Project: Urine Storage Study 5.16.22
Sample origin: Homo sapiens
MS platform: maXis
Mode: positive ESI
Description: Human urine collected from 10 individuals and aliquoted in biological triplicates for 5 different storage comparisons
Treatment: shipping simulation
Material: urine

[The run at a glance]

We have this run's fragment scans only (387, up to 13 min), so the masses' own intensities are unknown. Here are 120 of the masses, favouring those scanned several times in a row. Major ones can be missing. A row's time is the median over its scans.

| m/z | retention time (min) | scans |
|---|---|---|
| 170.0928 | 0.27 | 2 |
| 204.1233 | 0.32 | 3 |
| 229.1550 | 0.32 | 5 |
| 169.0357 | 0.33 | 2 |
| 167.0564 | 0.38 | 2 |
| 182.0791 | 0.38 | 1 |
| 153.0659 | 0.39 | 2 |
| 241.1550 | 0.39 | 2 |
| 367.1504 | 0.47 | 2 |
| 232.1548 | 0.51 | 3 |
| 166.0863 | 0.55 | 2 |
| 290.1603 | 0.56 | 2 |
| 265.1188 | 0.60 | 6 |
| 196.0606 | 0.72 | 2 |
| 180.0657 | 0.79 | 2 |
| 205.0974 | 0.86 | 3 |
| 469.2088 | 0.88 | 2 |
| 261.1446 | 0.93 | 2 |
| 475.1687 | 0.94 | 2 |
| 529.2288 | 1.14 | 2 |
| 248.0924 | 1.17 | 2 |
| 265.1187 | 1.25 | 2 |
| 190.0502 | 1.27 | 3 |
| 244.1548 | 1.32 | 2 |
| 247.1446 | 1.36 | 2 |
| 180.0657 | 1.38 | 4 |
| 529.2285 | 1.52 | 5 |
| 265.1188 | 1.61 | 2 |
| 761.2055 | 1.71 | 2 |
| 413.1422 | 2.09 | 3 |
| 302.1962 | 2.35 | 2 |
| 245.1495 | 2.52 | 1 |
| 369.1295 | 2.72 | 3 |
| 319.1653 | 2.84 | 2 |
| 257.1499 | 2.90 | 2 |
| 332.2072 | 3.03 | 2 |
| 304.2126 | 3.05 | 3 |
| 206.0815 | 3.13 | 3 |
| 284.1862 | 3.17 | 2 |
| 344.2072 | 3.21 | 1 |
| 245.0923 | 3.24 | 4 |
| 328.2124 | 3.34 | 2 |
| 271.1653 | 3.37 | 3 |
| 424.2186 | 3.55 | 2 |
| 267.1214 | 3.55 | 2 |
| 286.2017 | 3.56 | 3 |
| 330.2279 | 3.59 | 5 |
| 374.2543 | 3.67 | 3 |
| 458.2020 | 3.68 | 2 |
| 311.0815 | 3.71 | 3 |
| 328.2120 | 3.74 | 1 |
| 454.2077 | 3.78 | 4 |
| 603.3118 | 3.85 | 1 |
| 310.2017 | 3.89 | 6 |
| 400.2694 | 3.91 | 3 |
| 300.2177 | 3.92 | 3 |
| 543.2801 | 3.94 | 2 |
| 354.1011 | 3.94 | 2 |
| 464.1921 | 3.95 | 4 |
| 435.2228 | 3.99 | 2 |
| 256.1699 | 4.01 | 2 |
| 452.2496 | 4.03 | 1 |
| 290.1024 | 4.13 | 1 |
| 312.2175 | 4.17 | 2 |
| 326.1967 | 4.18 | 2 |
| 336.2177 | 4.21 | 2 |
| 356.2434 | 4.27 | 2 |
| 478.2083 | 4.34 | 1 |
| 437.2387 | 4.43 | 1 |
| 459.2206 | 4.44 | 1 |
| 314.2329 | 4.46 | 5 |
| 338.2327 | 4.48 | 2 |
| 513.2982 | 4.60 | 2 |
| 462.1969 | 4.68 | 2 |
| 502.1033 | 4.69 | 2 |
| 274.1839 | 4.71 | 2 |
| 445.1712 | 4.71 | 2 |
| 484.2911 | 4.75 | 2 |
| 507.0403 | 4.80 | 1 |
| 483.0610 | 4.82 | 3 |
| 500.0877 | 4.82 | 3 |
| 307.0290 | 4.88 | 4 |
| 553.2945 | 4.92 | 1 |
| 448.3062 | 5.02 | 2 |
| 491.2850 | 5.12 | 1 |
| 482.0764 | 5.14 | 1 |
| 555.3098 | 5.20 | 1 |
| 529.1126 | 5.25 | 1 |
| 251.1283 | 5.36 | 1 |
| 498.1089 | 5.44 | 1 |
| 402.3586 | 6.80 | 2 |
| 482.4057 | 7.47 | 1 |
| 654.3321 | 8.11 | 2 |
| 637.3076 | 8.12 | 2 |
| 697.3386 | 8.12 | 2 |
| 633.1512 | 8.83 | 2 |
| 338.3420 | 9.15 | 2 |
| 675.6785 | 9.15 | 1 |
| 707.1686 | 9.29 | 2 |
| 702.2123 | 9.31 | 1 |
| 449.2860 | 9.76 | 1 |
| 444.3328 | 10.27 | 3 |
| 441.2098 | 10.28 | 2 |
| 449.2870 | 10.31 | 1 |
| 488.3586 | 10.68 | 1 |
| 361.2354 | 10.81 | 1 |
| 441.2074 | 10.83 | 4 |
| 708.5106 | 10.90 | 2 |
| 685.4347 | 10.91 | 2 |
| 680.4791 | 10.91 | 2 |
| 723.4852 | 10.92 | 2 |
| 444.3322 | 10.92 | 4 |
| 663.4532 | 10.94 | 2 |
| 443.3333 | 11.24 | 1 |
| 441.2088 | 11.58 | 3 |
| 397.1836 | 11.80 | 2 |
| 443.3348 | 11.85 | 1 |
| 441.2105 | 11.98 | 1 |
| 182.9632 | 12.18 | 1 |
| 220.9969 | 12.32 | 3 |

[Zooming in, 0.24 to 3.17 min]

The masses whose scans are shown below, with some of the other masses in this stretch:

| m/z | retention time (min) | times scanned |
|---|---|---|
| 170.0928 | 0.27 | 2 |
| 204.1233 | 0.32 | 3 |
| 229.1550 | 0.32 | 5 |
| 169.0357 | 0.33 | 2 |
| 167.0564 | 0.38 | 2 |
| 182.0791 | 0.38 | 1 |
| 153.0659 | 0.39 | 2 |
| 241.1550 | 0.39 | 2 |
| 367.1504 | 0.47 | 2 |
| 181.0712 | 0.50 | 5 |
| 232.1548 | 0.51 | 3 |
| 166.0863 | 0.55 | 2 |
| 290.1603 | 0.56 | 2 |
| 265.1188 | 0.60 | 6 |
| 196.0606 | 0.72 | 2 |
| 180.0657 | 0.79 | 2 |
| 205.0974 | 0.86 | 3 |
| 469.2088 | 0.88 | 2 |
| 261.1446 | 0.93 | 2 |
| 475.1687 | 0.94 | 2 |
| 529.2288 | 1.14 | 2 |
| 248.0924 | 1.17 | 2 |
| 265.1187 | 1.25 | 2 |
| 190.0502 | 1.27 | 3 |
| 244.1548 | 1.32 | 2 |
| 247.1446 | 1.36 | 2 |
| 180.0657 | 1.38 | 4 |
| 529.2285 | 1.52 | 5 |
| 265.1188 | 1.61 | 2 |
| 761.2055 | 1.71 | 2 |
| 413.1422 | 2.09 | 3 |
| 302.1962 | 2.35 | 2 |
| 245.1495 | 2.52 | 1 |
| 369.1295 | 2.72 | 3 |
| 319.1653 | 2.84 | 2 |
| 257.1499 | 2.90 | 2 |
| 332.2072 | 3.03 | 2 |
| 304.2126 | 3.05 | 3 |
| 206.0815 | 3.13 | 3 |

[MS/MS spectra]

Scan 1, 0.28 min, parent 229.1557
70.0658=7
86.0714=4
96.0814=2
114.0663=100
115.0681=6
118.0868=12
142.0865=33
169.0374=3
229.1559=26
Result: Composition C11H21N2O3+; not identified further. This scan alone may not settle the call.

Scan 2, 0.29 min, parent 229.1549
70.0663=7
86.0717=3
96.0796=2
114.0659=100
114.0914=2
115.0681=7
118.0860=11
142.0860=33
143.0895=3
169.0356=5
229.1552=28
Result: Composition C11H21N2O3+; not identified further. This scan alone may not settle the call. Some main peaks are unassigned, so the spectrum may be mixed.

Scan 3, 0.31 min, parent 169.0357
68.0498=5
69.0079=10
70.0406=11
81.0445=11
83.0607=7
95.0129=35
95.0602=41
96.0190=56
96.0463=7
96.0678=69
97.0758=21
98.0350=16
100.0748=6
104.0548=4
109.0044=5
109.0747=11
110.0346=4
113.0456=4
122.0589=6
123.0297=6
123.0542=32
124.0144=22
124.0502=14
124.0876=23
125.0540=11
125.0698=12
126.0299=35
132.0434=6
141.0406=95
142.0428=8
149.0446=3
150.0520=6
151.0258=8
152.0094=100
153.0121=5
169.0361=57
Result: [M+H]+ of C5H4N4O3; best candidate, uncertain: Uric acid, O=c1[nH]c(=O)c2[nH]c(O)nc2[nH]1. Class: Imidazopyrimidines.
Structure candidates for C5H4N4O3 [M+H]+, most likely first:
  Uric acid, O=c1[nH]c(=O)c2[nH]c(O)nc2[nH]1 (0.56)
  something else (0.44)
Peak assignments:
  169.0361 C5H5N4O3+ (precursor)
  151.0258 C5H3N4O2+
  141.0406 C4H5N4O2+
  126.0299 C4H4N3O2+
  124.0144 C4H2N3O2+
  123.0297 C4H3N4O+
  110.0346 C4H4N3O+
  98.0350 C3H4N3O+
  96.0190 C3H2N3O+
  81.0445 C4H5N2+
  69.0079 C2HN2O+

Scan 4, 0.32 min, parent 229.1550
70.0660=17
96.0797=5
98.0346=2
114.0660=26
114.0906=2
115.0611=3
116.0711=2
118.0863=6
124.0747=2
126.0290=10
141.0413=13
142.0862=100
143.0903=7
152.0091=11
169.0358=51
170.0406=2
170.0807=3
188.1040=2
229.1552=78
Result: [M]+ of C11H21N2O3; best candidate, uncertain: Tmap, CC(C(=O)N1CCCC1C(=O)[O-])[N+](C)(C)C. This scan alone may not settle the call.
Structure candidates for C11H20N2O3 [M]+, most likely first:
  Tmap, CC(C(=O)N1CCCC1C(=O)[O-])[N+](C)(C)C (0.63)
  something else (0.37)
Peak assignments:
  229.1552 C11H21N2O3+ (precursor)
  142.0862 C7H12NO2+
  141.0413 C6H7NO3+•
  118.0863 C5H12NO2+
  70.0660 C4H8N+

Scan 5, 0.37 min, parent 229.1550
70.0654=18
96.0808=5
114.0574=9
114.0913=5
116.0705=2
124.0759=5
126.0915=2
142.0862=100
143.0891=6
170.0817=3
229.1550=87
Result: [M]+ of C11H21N2O3; best candidate, uncertain: Tmap, CC(C(=O)N1CCCC1C(=O)[O-])[N+](C)(C)C.
Structure candidates, most likely first:
  Tmap, CC(C(=O)N1CCCC1C(=O)[O-])[N+](C)(C)C as [M]+ (0.69)
  C[N+](C)(C)CCC(=O)N1CCCC1C(=O)O as [M]+ (in silico) (0.03)
  something else (0.28)
Peak assignments:
  229.1550 C11H21N2O3+ (precursor)
  142.0862 C7H12NO2+
  124.0759 C7H10NO+
  114.0913 C6H12NO+
  96.0808 C6H10N+
  70.0654 C4H8N+

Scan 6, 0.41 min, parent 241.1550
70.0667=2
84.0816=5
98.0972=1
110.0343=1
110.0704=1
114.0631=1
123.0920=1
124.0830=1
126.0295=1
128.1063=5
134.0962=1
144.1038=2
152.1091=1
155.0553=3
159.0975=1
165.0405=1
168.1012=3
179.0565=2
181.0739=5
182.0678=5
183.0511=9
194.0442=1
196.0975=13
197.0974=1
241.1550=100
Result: Ion formula probably C12H21N2O3+. This scan alone may not settle the call.
Peak assignments:
  241.1550 C12H21N2O3+ (precursor)
  196.0975 C10H14NO3+
  181.0739 C9H11NO3+•
  168.1012 C9H14NO2+
  134.0962 C9H12N+
  128.1063 C7H14NO+
  123.0920 C7H11N2+
  98.0972 C6H12N+
  84.0816 C5H10N+

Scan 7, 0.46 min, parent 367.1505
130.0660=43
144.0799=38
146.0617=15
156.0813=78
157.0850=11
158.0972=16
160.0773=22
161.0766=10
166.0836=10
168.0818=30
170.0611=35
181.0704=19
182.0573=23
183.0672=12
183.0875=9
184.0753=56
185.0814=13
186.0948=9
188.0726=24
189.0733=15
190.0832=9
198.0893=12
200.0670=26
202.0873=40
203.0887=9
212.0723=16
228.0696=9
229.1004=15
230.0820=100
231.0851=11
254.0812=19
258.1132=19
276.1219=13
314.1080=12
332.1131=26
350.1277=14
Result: Losses from the precursor: H2O + NH3 to 332.1131. Low-mass fragments fit 156.0813 C11H10N+. No formula scored well. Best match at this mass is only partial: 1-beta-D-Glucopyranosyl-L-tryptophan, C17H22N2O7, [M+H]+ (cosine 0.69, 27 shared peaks).

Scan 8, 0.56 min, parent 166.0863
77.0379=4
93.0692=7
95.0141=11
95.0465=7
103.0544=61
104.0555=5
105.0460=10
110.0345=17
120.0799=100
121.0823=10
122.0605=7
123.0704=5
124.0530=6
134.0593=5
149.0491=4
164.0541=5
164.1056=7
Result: C9H12NO2+; most likely C9H11NO2 as [M+H]+. No structure assigned. This scan alone may not settle the call.
Structure candidates for C9H11NO2 [M+H]+, most likely first:
  Phenylalanine, NC(Cc1ccccc1)C(=O)O (0.32)
  something else (0.68)
Peak assignments:
  134.0593 C8H8NO+
  122.0605 C7H8NO+
  120.0799 C8H10N+
  103.0544 C8H7+
  93.0692 C7H9+
  77.0379 C6H5+

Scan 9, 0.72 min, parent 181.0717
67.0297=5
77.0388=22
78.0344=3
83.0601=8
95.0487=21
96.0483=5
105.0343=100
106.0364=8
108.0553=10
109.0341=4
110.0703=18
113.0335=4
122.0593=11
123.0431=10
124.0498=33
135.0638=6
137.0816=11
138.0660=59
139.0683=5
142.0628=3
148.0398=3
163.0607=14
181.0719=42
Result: C7H9N4O2+; most likely C7H8N4O2 as [M+H]+. No structure assigned.
Structure candidates for C7H8N4O2 [M+H]+, most likely first:
  Theobromine, Cn1cnc2c1c(=O)[nH]c(=O)n2C (0.16)
  3,7-dimethyl-9H-purine-6,8-dione, Cn1cnc(=O)c2c1[nH]c(=O)n2C (0.07)
  1,7-dimethyl-9H-purine-6,8-dione, Cn1cnc2[nH]c(=O)n(C)c2c1=O (0.05)
  1,9-dimethyl-7H-purine-6,8-dione, Cn1cnc2c([nH]c(=O)n2C)c1=O (0.04)
  something else (0.68)
Peak assignments:
  181.0719 C7H9N4O2+ (precursor)
  163.0607 C7H7N4O+
  138.0660 C6H8N3O+
  137.0816 C6H9N4+
  124.0498 C5H6N3O+
  108.0553 C5H6N3+
  83.0601 C4H7N2+
  67.0297 C3H3N2+

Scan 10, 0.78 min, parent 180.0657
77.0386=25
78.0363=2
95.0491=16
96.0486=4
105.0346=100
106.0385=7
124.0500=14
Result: Ion formula probably C9H10NO3+. The call may need more than this one scan.

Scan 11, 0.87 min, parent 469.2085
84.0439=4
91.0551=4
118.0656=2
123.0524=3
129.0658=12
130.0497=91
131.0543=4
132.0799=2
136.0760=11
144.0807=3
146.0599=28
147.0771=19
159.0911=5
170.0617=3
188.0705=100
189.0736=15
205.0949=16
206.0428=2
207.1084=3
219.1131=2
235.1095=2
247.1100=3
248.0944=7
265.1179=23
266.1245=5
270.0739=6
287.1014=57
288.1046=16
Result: Ion formula probably C24H29N4O6+. Class: Carboxylic acids and derivatives. This scan alone may not settle the call.
Peak assignments:
  265.1179 C13H17N2O4+
  188.0705 C11H10NO2+
  159.0911 C10H11N2+
  147.0771 C5H11N2O3+
  146.0599 C9H8NO+
  136.0760 C8H10NO+
  130.0497 C5H8NO3+
  129.0658 C5H9N2O2+
  84.0439 C4H6NO+

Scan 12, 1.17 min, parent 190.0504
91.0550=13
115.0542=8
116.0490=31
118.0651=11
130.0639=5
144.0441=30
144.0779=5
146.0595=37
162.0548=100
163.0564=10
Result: [M+H]+ of C10H7NO3, probably Kynurenic acid, O=C(O)c1cc(=O)c2ccccc2[nH]1. Class: Quinolines and derivatives.
Structure candidates for C10H7NO3 [M+H]+, most likely first:
  Kynurenic acid, O=C(O)c1cc(=O)c2ccccc2[nH]1 (0.76)
  8-hydroxy-2-quinolinecarboxylic acid, O=C(O)c1ccc2cccc(O)c2n1 (0.05)
  something else (0.19)
Peak assignments:
  162.0548 C9H8NO2+
  146.0595 C9H8NO+
  144.0441 C9H6NO+
  118.0651 C8H8N+
  116.0490 C8H6N+
  115.0542 C9H7+
  91.0550 C7H7+

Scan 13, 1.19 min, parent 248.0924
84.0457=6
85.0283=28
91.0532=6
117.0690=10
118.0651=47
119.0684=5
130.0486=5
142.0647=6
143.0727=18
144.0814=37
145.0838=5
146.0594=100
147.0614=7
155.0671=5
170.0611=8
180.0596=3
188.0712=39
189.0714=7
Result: C13H14NO4+; most likely C13H13NO4 as [M+H]+. No structure assigned.
Peak assignments:
  188.0712 C11H10NO2+
  170.0611 C11H8NO+
  146.0594 C9H8NO+
  144.0814 C10H10N+
  143.0727 C10H9N+•
  142.0647 C10H8N+
  118.0651 C8H8N+
  117.0690 C9H9+
  85.0283 C4H5O2+

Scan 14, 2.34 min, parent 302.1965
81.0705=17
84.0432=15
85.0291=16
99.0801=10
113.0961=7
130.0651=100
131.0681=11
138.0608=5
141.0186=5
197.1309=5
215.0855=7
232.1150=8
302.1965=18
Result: Ion formula probably C15H28NO5+. Class: Fatty Acyls.
Peak assignments:
  302.1965 C15H28NO5+ (precursor)
  141.0186 C6H5O4+
  130.0651 C9H8N+
  113.0961 C7H13O+
  99.0801 C6H11O+
  85.0291 C4H5O2+
  81.0705 C6H9+

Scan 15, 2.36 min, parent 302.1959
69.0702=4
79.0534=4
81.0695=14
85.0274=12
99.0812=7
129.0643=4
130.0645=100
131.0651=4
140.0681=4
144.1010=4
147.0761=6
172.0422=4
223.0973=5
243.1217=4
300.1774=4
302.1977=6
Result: Ion formula probably C15H28NO5+. Class: Fatty Acyls.
Peak assignments:
  302.1977 C15H28NO5+ (precursor)
  130.0645 C9H8N+
  99.0812 C6H11O+
  81.0695 C6H9+

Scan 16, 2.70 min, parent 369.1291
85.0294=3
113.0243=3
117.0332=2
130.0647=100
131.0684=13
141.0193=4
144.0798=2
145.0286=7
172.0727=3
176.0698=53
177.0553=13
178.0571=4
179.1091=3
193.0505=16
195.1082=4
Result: C16H21N2O8+; most likely C16H17NO8 as [M+NH4]+. No structure assigned.
Structure candidates for C16H17NO8 [M+NH4]+, most likely first:
  Indolylacetylglucuronide, O=C(Cc1c[nH]c2ccccc12)OC1OC(C(=O)O)C(O)C(O)C1O (0.13)
  O=C(O)Cc1cn(C2OC(C(=O)O)C(O)C(O)C2O)c2ccccc12 (in silico) (0.04)
  something else (0.83)
Peak assignments:
  193.0505 C10H9O4+
  177.0553 C10H9O3+
  176.0698 C10H10NO2+
  145.0286 C9H5O2+
  130.0647 C9H8N+

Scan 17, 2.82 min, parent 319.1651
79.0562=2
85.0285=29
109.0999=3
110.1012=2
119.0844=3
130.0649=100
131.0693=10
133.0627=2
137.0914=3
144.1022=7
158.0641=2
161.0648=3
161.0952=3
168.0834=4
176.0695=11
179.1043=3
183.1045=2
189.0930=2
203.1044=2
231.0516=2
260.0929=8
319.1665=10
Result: [M+H]+ of C17H22N2O4; best candidate, uncertain: C[N+](C)(C)CC(CC(=O)[O-])OC(=O)Cc1c[nH]c2ccccc12. Class: Indoles and derivatives.
Structure candidates for C17H22N2O4 [M+H]+, most likely first:
  C[N+](C)(C)CC(CC(=O)[O-])OC(=O)Cc1c[nH]c2ccccc12 (0.63)
  something else (0.37)
Peak assignments:
  319.1665 C17H23N2O4+ (precursor)
  144.1022 C7H14NO2+
  130.0649 C9H8N+
  85.0285 C4H5O2+

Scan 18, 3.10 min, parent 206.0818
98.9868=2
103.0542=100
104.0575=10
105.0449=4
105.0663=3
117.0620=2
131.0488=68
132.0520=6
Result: Ion formula probably C11H12NO3+. This scan alone may not settle the call.
Peak assignments:
  131.0488 C9H7O+
  103.0542 C8H7+

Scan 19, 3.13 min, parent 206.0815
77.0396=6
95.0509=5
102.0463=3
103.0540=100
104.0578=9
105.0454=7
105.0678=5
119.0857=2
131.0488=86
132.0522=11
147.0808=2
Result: Composition C11H12NO3+; not identified further. Class: Indoles and derivatives. This scan alone may not settle the call.
Peak assignments:
  131.0488 C9H7O+
  103.0540 C8H7+

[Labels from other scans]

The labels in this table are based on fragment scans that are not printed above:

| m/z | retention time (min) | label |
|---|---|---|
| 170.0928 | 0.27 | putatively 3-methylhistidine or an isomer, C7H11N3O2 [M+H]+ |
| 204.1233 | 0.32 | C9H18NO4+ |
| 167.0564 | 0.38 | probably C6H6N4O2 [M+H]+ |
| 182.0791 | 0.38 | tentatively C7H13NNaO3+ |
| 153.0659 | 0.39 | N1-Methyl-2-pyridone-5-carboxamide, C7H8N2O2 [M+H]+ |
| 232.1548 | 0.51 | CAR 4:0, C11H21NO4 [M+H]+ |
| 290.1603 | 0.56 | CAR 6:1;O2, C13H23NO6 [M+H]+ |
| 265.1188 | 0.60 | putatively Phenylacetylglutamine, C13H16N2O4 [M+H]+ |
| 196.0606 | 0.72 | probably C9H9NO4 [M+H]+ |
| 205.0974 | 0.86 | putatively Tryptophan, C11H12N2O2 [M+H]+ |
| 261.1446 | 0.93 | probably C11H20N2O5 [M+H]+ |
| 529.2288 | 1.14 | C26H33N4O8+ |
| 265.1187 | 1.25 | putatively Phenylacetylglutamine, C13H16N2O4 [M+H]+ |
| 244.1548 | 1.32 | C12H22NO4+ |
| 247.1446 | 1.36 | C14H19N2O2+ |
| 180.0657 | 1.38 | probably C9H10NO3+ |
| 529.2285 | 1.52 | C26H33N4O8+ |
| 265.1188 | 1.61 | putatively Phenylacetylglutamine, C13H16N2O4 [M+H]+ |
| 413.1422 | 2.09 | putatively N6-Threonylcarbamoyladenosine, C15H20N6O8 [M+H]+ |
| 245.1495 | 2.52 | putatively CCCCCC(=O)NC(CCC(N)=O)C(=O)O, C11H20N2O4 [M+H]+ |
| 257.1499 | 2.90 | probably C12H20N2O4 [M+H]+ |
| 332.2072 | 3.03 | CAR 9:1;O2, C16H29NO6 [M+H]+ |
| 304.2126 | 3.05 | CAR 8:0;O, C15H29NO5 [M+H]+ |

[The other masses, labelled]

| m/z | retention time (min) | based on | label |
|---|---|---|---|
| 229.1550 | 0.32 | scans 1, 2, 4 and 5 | tentatively Tmap, C11H21N2O3 [M]+ |
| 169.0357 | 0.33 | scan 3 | tentatively Uric acid, C5H4N4O3 [M+H]+ |
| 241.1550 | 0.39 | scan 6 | tentatively C12H21N2O3+ |
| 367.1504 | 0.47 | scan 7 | no label |
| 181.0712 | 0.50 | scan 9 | probably C7H8N4O2 [M+H]+ |
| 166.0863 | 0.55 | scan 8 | probably C9H11NO2 [M+H]+ |
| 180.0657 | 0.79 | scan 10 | tentatively C9H10NO3+ |
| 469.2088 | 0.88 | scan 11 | tentatively C24H29N4O6+ |
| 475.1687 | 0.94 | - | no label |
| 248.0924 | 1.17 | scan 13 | probably C13H13NO4 [M+H]+ |
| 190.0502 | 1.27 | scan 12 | likely Kynurenic acid, C10H7NO3 [M+H]+ |
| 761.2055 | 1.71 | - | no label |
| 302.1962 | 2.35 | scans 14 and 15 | tentatively C15H28NO5+ |
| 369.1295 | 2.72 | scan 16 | probably C16H17NO8 [M+NH4]+ |
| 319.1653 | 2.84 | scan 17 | tentatively C[N+](C)(C)CC(CC(=O)[O-])OC(=O)Cc1c[nH]c2ccccc12, C17H22N2O4 [M+H]+ |
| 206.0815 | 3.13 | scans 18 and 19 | tentatively C11H12NO3+ |